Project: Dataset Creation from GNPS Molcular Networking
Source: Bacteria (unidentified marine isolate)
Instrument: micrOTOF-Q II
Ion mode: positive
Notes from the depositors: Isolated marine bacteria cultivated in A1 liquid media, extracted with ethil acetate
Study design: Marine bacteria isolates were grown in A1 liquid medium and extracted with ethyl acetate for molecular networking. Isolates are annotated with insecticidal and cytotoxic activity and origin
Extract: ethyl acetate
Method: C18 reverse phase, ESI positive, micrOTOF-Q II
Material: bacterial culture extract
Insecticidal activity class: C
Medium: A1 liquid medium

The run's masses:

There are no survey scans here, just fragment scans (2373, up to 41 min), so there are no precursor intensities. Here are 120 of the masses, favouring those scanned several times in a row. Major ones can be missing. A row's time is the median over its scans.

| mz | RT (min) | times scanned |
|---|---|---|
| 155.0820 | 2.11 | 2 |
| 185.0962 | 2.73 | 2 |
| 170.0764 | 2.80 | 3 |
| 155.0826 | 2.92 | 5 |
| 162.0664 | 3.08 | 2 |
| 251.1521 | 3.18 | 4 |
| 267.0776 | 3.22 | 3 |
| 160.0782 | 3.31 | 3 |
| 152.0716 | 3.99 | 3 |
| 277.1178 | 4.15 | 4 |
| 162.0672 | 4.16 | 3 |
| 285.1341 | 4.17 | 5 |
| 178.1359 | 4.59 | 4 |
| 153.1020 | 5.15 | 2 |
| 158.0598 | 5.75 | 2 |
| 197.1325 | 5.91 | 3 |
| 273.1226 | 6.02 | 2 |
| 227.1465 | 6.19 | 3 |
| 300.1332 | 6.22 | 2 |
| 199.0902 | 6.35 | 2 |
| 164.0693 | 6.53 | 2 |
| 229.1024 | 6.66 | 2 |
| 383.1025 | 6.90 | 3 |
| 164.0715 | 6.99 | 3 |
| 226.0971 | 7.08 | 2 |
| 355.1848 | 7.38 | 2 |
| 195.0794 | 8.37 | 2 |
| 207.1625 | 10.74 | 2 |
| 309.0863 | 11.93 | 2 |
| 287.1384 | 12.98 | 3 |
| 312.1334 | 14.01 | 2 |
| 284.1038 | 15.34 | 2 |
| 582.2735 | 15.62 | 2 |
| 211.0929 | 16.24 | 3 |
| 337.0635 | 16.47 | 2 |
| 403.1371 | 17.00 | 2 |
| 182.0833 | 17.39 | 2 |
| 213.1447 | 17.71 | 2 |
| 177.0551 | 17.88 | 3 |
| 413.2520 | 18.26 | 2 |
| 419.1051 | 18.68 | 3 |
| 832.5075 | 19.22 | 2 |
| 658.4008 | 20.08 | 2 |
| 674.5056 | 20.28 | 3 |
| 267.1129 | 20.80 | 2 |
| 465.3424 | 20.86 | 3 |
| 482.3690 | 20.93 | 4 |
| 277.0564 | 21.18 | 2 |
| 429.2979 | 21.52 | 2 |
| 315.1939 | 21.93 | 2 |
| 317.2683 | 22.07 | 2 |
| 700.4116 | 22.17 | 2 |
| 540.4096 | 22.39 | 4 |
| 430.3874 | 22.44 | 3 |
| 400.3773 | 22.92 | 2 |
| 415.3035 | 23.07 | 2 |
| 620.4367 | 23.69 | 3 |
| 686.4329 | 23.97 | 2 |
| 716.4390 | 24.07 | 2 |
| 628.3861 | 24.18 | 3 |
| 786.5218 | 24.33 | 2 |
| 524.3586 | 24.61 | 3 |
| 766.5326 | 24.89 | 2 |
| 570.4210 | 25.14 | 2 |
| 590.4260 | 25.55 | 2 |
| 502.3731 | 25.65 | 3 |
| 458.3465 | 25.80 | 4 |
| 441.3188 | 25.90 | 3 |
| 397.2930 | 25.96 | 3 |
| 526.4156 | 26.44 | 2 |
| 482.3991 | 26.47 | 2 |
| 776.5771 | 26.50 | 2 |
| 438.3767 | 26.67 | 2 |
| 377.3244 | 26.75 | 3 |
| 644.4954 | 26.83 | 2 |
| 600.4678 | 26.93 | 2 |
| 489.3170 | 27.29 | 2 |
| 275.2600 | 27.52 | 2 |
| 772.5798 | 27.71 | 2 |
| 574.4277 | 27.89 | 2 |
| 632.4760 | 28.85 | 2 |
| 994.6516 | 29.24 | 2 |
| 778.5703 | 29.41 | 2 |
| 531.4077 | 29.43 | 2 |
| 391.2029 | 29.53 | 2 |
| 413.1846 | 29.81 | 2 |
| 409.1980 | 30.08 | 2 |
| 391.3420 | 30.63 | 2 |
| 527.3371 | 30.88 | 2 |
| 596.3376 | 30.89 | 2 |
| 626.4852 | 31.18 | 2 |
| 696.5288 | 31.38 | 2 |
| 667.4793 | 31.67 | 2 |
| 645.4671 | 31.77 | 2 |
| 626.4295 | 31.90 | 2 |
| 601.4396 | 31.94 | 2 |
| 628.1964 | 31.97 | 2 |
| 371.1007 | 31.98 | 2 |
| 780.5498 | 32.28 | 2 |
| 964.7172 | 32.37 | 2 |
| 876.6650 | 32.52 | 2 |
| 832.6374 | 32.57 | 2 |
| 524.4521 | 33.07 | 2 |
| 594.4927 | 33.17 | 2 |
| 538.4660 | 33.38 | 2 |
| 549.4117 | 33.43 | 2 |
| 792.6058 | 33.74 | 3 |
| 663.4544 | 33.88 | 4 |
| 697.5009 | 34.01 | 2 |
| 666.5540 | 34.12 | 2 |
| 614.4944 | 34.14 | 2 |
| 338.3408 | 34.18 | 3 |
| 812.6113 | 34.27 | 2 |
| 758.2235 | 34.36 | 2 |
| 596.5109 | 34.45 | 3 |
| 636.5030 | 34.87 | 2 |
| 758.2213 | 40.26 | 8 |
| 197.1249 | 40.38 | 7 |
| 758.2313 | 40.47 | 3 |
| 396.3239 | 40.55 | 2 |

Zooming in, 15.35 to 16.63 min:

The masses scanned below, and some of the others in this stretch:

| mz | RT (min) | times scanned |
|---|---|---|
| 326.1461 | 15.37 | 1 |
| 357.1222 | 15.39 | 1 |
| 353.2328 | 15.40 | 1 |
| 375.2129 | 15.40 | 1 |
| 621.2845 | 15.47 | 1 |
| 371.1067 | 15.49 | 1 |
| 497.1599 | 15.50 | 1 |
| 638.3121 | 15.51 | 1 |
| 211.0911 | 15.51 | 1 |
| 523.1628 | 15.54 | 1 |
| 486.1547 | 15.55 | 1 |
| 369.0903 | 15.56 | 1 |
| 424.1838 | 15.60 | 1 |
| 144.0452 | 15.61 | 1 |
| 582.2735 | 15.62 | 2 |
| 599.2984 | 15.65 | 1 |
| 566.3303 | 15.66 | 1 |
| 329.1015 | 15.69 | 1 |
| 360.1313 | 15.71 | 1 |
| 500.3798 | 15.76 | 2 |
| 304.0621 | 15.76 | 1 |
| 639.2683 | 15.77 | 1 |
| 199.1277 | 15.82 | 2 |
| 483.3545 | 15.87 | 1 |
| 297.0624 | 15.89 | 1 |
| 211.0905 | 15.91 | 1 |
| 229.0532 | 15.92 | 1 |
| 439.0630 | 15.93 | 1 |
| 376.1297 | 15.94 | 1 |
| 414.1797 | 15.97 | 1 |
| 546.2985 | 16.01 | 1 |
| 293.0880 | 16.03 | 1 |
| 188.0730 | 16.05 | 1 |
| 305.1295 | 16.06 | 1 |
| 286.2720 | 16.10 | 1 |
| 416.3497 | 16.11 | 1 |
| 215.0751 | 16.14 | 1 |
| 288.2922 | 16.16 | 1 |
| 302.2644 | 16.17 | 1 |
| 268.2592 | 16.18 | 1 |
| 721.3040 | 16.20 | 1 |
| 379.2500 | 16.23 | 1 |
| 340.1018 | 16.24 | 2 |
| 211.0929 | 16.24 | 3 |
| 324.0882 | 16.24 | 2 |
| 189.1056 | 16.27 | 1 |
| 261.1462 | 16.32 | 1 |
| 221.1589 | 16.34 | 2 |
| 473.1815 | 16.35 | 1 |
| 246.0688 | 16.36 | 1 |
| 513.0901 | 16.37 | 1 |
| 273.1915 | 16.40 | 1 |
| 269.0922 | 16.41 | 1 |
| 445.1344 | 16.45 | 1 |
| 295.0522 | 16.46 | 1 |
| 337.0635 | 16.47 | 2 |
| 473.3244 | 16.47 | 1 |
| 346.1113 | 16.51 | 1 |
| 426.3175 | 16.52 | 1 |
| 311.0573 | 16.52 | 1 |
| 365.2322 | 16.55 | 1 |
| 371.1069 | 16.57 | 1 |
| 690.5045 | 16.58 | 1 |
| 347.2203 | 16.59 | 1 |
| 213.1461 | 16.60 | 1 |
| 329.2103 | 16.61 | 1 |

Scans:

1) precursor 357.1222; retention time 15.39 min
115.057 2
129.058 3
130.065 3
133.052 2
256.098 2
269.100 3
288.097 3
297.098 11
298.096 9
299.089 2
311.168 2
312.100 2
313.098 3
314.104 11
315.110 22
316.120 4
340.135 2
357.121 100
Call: Losses from the precursor: C2H2O to 315.110, C2H4O2 to 297.098. Candidate ion formulas, none certain: C22H17N2O3+, score 0.21; C15H22N2O6P+, score 0.16.

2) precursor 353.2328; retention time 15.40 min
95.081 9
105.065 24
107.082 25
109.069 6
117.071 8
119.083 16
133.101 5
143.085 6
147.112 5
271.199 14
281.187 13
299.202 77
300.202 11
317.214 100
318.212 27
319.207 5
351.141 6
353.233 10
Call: Losses from the precursor: 3 H2O to 299.202. Peaks explained: 299.202 C20H27O2+, 281.187 C20H25O+, 143.085 C11H11+, 117.071 C9H9+. Likely formula C20H32O5 ([M+H]+, ion C20H33O5+).

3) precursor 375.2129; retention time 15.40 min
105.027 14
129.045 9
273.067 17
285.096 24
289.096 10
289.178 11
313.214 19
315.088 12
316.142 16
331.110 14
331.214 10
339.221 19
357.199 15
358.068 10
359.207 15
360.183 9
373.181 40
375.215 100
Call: Elutes with scan 2, and the two masses fit one molecule, C20H32O5, as [M+H]+ there and [M+Na]+ here. So this ion is probably C20H32NaO5+.

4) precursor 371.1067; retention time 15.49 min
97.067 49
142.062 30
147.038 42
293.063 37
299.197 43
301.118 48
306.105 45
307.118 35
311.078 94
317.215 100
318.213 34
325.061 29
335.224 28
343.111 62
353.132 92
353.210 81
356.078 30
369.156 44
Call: Losses from the precursor: CO to 343.111, C2H6O to 325.061.

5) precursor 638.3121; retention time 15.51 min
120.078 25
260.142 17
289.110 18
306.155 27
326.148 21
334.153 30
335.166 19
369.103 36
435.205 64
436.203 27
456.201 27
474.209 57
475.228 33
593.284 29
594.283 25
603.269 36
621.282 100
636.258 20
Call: Losses from the precursor: NH3 to 621.282, H2O + NH3 to 603.269, CH3NO to 593.284. Candidate ion formulas, none certain: C32H49NO10P+, score 0.28; C31H48N3O9S+, score 0.16; C32H48NO12+, score 0.15.

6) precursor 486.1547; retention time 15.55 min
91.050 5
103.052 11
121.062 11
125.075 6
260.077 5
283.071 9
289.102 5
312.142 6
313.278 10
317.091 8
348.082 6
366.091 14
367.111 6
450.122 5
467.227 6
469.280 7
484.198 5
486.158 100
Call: Losses from the precursor: C8H13NO5 to 283.071.

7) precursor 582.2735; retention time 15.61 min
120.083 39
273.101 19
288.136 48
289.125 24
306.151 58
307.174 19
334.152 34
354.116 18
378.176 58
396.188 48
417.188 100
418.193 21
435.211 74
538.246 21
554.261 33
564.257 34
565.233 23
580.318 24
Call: Losses from the precursor: H2O to 564.257. Ion formula probably C33H36N5O5+. This scan alone may not settle the call. Estimated probability 0.77.

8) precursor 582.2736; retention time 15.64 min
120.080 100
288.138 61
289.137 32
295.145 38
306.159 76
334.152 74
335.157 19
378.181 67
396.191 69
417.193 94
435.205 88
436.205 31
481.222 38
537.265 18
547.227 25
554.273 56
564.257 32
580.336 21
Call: Losses from the precursor: H2O to 564.257, CO to 554.273. Peaks explained: 564.257 C33H34N5O4+, 554.273 C32H36N5O4+, 481.222 C29H29N4O3+, 306.159 C19H20N3O+, 288.138 C20H18NO+, 120.080 C8H10N+. Ion formula probably C33H36N5O5+. Estimated probability 0.79.

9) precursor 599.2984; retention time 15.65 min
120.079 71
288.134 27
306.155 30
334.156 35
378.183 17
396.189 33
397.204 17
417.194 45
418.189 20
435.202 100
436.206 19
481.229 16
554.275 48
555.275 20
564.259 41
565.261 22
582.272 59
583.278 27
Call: Losses from the precursor: NH3 to 582.272, H2O + NH3 to 564.259, CH3NO to 554.275. Assigned product ions: 582.272 C33H36N5O5+, 554.275 C32H36N5O4+, 120.079 C8H10N+. Ion formula probably C33H39N6O5+. Estimated probability 0.81.

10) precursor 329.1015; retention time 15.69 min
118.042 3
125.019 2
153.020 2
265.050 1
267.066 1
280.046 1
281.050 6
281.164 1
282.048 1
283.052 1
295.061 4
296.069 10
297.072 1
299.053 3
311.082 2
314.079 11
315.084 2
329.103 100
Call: Assigned product ions: 299.053 C16H11O6+, 295.061 C17H11O5+, 267.066 C16H11O4+, 265.050 C16H9O4+. Likely formula C18H16O6 ([M+H]+, ion C18H17O6+). Estimated probability 0.74.
Possible structures for C18H16O6 [M+H]+ (probability):
0.13 3-hydroxy-2-(2,3,4-trimethoxyphenyl)chromen-4-one, COc1ccc(-c2oc3ccccc3c(=O)c2O)c(OC)c1OC
0.06 Alnustin, COc1cc2oc(-c3ccccc3)c(OC)c(=O)c2c(O)c1OC
0.05 3-hydroxy-5,6-dimethoxy-2-(2-methoxyphenyl)chromen-4-one, COc1ccccc1-c1oc2ccc(OC)c(OC)c2c(=O)c1O
0.04 3,5,6,7-tetramethoxyphenanthrene-1,4-dione, COC1=CC(=O)c2ccc3cc(OC)c(OC)c(OC)c3c2C1=O
0.72 not listed

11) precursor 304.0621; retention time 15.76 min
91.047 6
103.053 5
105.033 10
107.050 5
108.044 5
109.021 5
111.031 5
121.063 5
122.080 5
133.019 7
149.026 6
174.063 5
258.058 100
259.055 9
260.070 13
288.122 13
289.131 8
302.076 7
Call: Losses from the precursor: CO2 to 260.070. Small ions: 122.080 C4H12NO3+.

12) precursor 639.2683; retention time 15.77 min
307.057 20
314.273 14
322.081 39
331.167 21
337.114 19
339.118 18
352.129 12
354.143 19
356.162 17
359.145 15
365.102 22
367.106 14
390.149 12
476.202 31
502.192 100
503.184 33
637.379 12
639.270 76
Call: Peaks explained: 365.102 C21H17O6+, 356.162 C24H22NO2+. Ion formula probably C37H39N2O8+. Estimated probability 0.55.

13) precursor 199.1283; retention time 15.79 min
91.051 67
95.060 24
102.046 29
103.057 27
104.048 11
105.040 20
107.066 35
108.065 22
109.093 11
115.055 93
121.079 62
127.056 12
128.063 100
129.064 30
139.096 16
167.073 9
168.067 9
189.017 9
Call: Losses from the precursor: C6H6 to 121.079, C3H9NO2 to 108.065.

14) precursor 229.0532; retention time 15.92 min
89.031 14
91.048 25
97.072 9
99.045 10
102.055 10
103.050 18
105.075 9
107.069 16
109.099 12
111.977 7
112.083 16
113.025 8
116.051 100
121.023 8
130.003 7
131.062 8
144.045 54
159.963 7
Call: Small ions: 99.045 C5H7O2+.

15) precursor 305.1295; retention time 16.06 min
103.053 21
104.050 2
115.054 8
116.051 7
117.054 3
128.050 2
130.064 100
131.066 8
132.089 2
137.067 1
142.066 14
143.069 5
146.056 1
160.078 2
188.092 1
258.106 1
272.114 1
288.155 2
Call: Assigned product ions: 142.066 C10H8N+, 130.064 C9H8N+, 103.053 C8H7+. Likely formula C19H16N2O2 ([M+H]+, ion C19H17N2O2+). Estimated probability 0.96. Likely class: Indoles and derivatives.
Possible structures for C19H16N2O2 [M+H]+ (probability):
0.17 O=C(Cc1c[nH]c2ccccc12)OCc1c[nH]c2ccccc12 (in silico)
0.11 2-(Indol-3-ylmethyl)indol-3-ylacetic acid, O=C(O)Cc1c(Cc2c[nH]c3ccccc23)[nH]c2ccccc12
0.72 not listed

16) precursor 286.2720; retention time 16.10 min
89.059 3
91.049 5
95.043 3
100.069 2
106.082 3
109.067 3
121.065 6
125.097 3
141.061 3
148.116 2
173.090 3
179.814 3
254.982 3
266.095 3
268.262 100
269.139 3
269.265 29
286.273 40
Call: Losses from the precursor: H2O to 268.262. Ion formula probably C17H36NO2+. Estimated probability 0.59.
Possible structures for C17H35NO2 [M+H]+ (probability):
0.13 3-dehydro-15-methylhexadecasphinganine, CC(C)CCCCCCCCCCCC(=O)C(N)CO
0.87 not listed

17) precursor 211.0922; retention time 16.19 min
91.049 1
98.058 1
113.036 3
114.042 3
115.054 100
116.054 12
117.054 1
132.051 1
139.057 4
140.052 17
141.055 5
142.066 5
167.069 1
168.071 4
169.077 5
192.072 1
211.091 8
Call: Candidate ion formulas, none certain: C10H15N2OS+, score 0.12.

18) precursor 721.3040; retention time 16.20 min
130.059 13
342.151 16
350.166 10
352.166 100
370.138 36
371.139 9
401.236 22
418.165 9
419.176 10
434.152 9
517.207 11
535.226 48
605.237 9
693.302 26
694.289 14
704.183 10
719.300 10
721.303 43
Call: Losses from the precursor: HCN to 694.289, CO to 693.302.

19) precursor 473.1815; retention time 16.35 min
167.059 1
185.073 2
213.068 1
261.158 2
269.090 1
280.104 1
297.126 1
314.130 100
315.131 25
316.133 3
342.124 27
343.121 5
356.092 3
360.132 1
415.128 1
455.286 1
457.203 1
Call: Fragment formulas: 342.124 C21H16N3O2+, 314.130 C20H16N3O+. Likely formula C26H24N4O5 ([M+H]+, ion C26H25N4O5+). Estimated probability 0.96.

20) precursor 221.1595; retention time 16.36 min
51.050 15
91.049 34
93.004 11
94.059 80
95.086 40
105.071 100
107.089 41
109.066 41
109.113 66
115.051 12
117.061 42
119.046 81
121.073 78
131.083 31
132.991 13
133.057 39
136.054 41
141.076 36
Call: No confident match or formula.

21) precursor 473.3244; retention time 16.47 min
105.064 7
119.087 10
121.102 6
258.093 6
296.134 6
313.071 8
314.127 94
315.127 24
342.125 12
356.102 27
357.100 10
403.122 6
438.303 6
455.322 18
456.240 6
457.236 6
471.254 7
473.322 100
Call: Small ions: 121.102 C9H13+, 105.064 C3H9N2O2+.

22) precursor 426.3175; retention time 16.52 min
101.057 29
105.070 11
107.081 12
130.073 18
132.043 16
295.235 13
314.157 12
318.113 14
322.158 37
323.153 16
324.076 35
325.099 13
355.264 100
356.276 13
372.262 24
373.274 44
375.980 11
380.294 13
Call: Ion formula probably C24H44NO5+. This scan alone may not settle the call.

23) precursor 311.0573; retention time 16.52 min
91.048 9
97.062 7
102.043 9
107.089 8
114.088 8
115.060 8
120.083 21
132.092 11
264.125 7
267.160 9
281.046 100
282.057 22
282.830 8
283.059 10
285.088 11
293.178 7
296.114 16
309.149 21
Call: Losses from the precursor: CH2O to 281.046. Candidate ion formulas, none certain: C17H12ClN2O2+, score 0.48.

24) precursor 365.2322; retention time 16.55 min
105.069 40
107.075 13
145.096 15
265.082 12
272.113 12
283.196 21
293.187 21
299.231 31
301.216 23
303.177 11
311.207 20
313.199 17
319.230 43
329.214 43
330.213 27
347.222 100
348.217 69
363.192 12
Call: Losses from the precursor: H2O to 347.222, CH2O2 + H2O to 301.216. Assigned ions: 347.222 C21H31O4+, 301.216 C20H29O2+, 293.187 C21H25O+, 105.069 C8H9+. Ion formula C21H33O5+; adduct and structure open.

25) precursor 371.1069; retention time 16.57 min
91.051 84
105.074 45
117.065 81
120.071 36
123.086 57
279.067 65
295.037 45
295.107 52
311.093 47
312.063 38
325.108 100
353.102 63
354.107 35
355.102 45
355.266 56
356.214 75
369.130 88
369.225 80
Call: No confident match or formula.

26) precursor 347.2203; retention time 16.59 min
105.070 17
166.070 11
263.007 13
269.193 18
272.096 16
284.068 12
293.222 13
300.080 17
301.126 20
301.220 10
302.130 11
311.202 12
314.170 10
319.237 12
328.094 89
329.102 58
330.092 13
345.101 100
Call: Ion formula probably C21H31O4+. Another ion of the same compound would help confirm this. Some main peaks are unassigned, so the spectrum may be mixed.

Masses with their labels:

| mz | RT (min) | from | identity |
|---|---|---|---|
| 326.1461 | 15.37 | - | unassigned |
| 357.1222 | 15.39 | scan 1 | unassigned |
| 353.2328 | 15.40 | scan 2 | probably C20H32O5 [M+H]+ |
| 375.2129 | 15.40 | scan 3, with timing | probably [M+Na]+ of the molecule that gives 353.2328 (C20H32O5) |
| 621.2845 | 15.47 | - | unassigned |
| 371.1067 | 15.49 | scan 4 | unassigned |
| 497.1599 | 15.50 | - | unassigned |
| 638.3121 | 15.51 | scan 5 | unassigned |
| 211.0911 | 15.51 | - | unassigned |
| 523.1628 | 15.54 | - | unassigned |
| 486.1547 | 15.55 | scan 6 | unassigned |
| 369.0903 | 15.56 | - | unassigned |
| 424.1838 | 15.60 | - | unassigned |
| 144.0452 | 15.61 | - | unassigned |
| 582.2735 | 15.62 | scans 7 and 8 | tentatively C33H36N5O5+ |
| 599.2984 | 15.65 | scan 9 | tentatively C33H39N6O5+ |
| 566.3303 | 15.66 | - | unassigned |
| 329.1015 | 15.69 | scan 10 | probably C18H16O6 [M+H]+ |
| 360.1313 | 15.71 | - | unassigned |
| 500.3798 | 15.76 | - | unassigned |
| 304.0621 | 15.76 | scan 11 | unassigned |
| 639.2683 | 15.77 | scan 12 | tentatively C37H39N2O8+ |
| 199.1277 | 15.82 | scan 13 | unassigned |
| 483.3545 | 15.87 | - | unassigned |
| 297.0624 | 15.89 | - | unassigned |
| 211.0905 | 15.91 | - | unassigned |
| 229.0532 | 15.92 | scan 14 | unassigned |
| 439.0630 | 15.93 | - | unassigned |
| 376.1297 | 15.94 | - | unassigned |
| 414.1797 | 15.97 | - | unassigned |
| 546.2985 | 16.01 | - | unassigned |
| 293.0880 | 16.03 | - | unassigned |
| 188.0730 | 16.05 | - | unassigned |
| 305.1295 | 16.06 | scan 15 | probably C19H16N2O2 [M+H]+ |
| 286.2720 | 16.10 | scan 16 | tentatively C17H36NO2+ |
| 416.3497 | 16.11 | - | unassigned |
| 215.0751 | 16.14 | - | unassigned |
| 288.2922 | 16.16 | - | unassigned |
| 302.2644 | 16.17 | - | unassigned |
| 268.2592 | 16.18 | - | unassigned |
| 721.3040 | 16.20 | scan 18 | unassigned |
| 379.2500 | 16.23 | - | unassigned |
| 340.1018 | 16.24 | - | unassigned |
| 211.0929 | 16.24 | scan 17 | unassigned |
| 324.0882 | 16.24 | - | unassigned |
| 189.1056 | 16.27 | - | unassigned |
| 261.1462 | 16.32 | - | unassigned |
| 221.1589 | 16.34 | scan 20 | unassigned |
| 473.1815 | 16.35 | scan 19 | probably C26H24N4O5 [M+H]+ |
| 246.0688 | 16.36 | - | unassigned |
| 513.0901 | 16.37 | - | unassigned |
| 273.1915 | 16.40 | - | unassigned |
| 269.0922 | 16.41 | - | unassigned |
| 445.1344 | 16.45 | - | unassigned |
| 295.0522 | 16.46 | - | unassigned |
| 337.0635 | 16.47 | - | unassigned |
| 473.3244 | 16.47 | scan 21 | unassigned |
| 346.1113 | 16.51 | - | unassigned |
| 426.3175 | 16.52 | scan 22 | tentatively C24H44NO5+ |
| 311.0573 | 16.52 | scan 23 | unassigned |
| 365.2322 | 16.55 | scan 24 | probably C21H33O5+ |
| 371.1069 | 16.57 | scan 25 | unassigned |
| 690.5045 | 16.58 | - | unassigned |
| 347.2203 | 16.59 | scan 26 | tentatively C21H31O4+ (the spectrum may be mixed) |
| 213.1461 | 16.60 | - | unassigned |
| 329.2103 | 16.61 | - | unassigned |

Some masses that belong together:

- At 15.40 min, 2 masses probably come from one molecule, C20H32O5: 353.2328 [M+H]+ and 375.2129 [M+Na]+.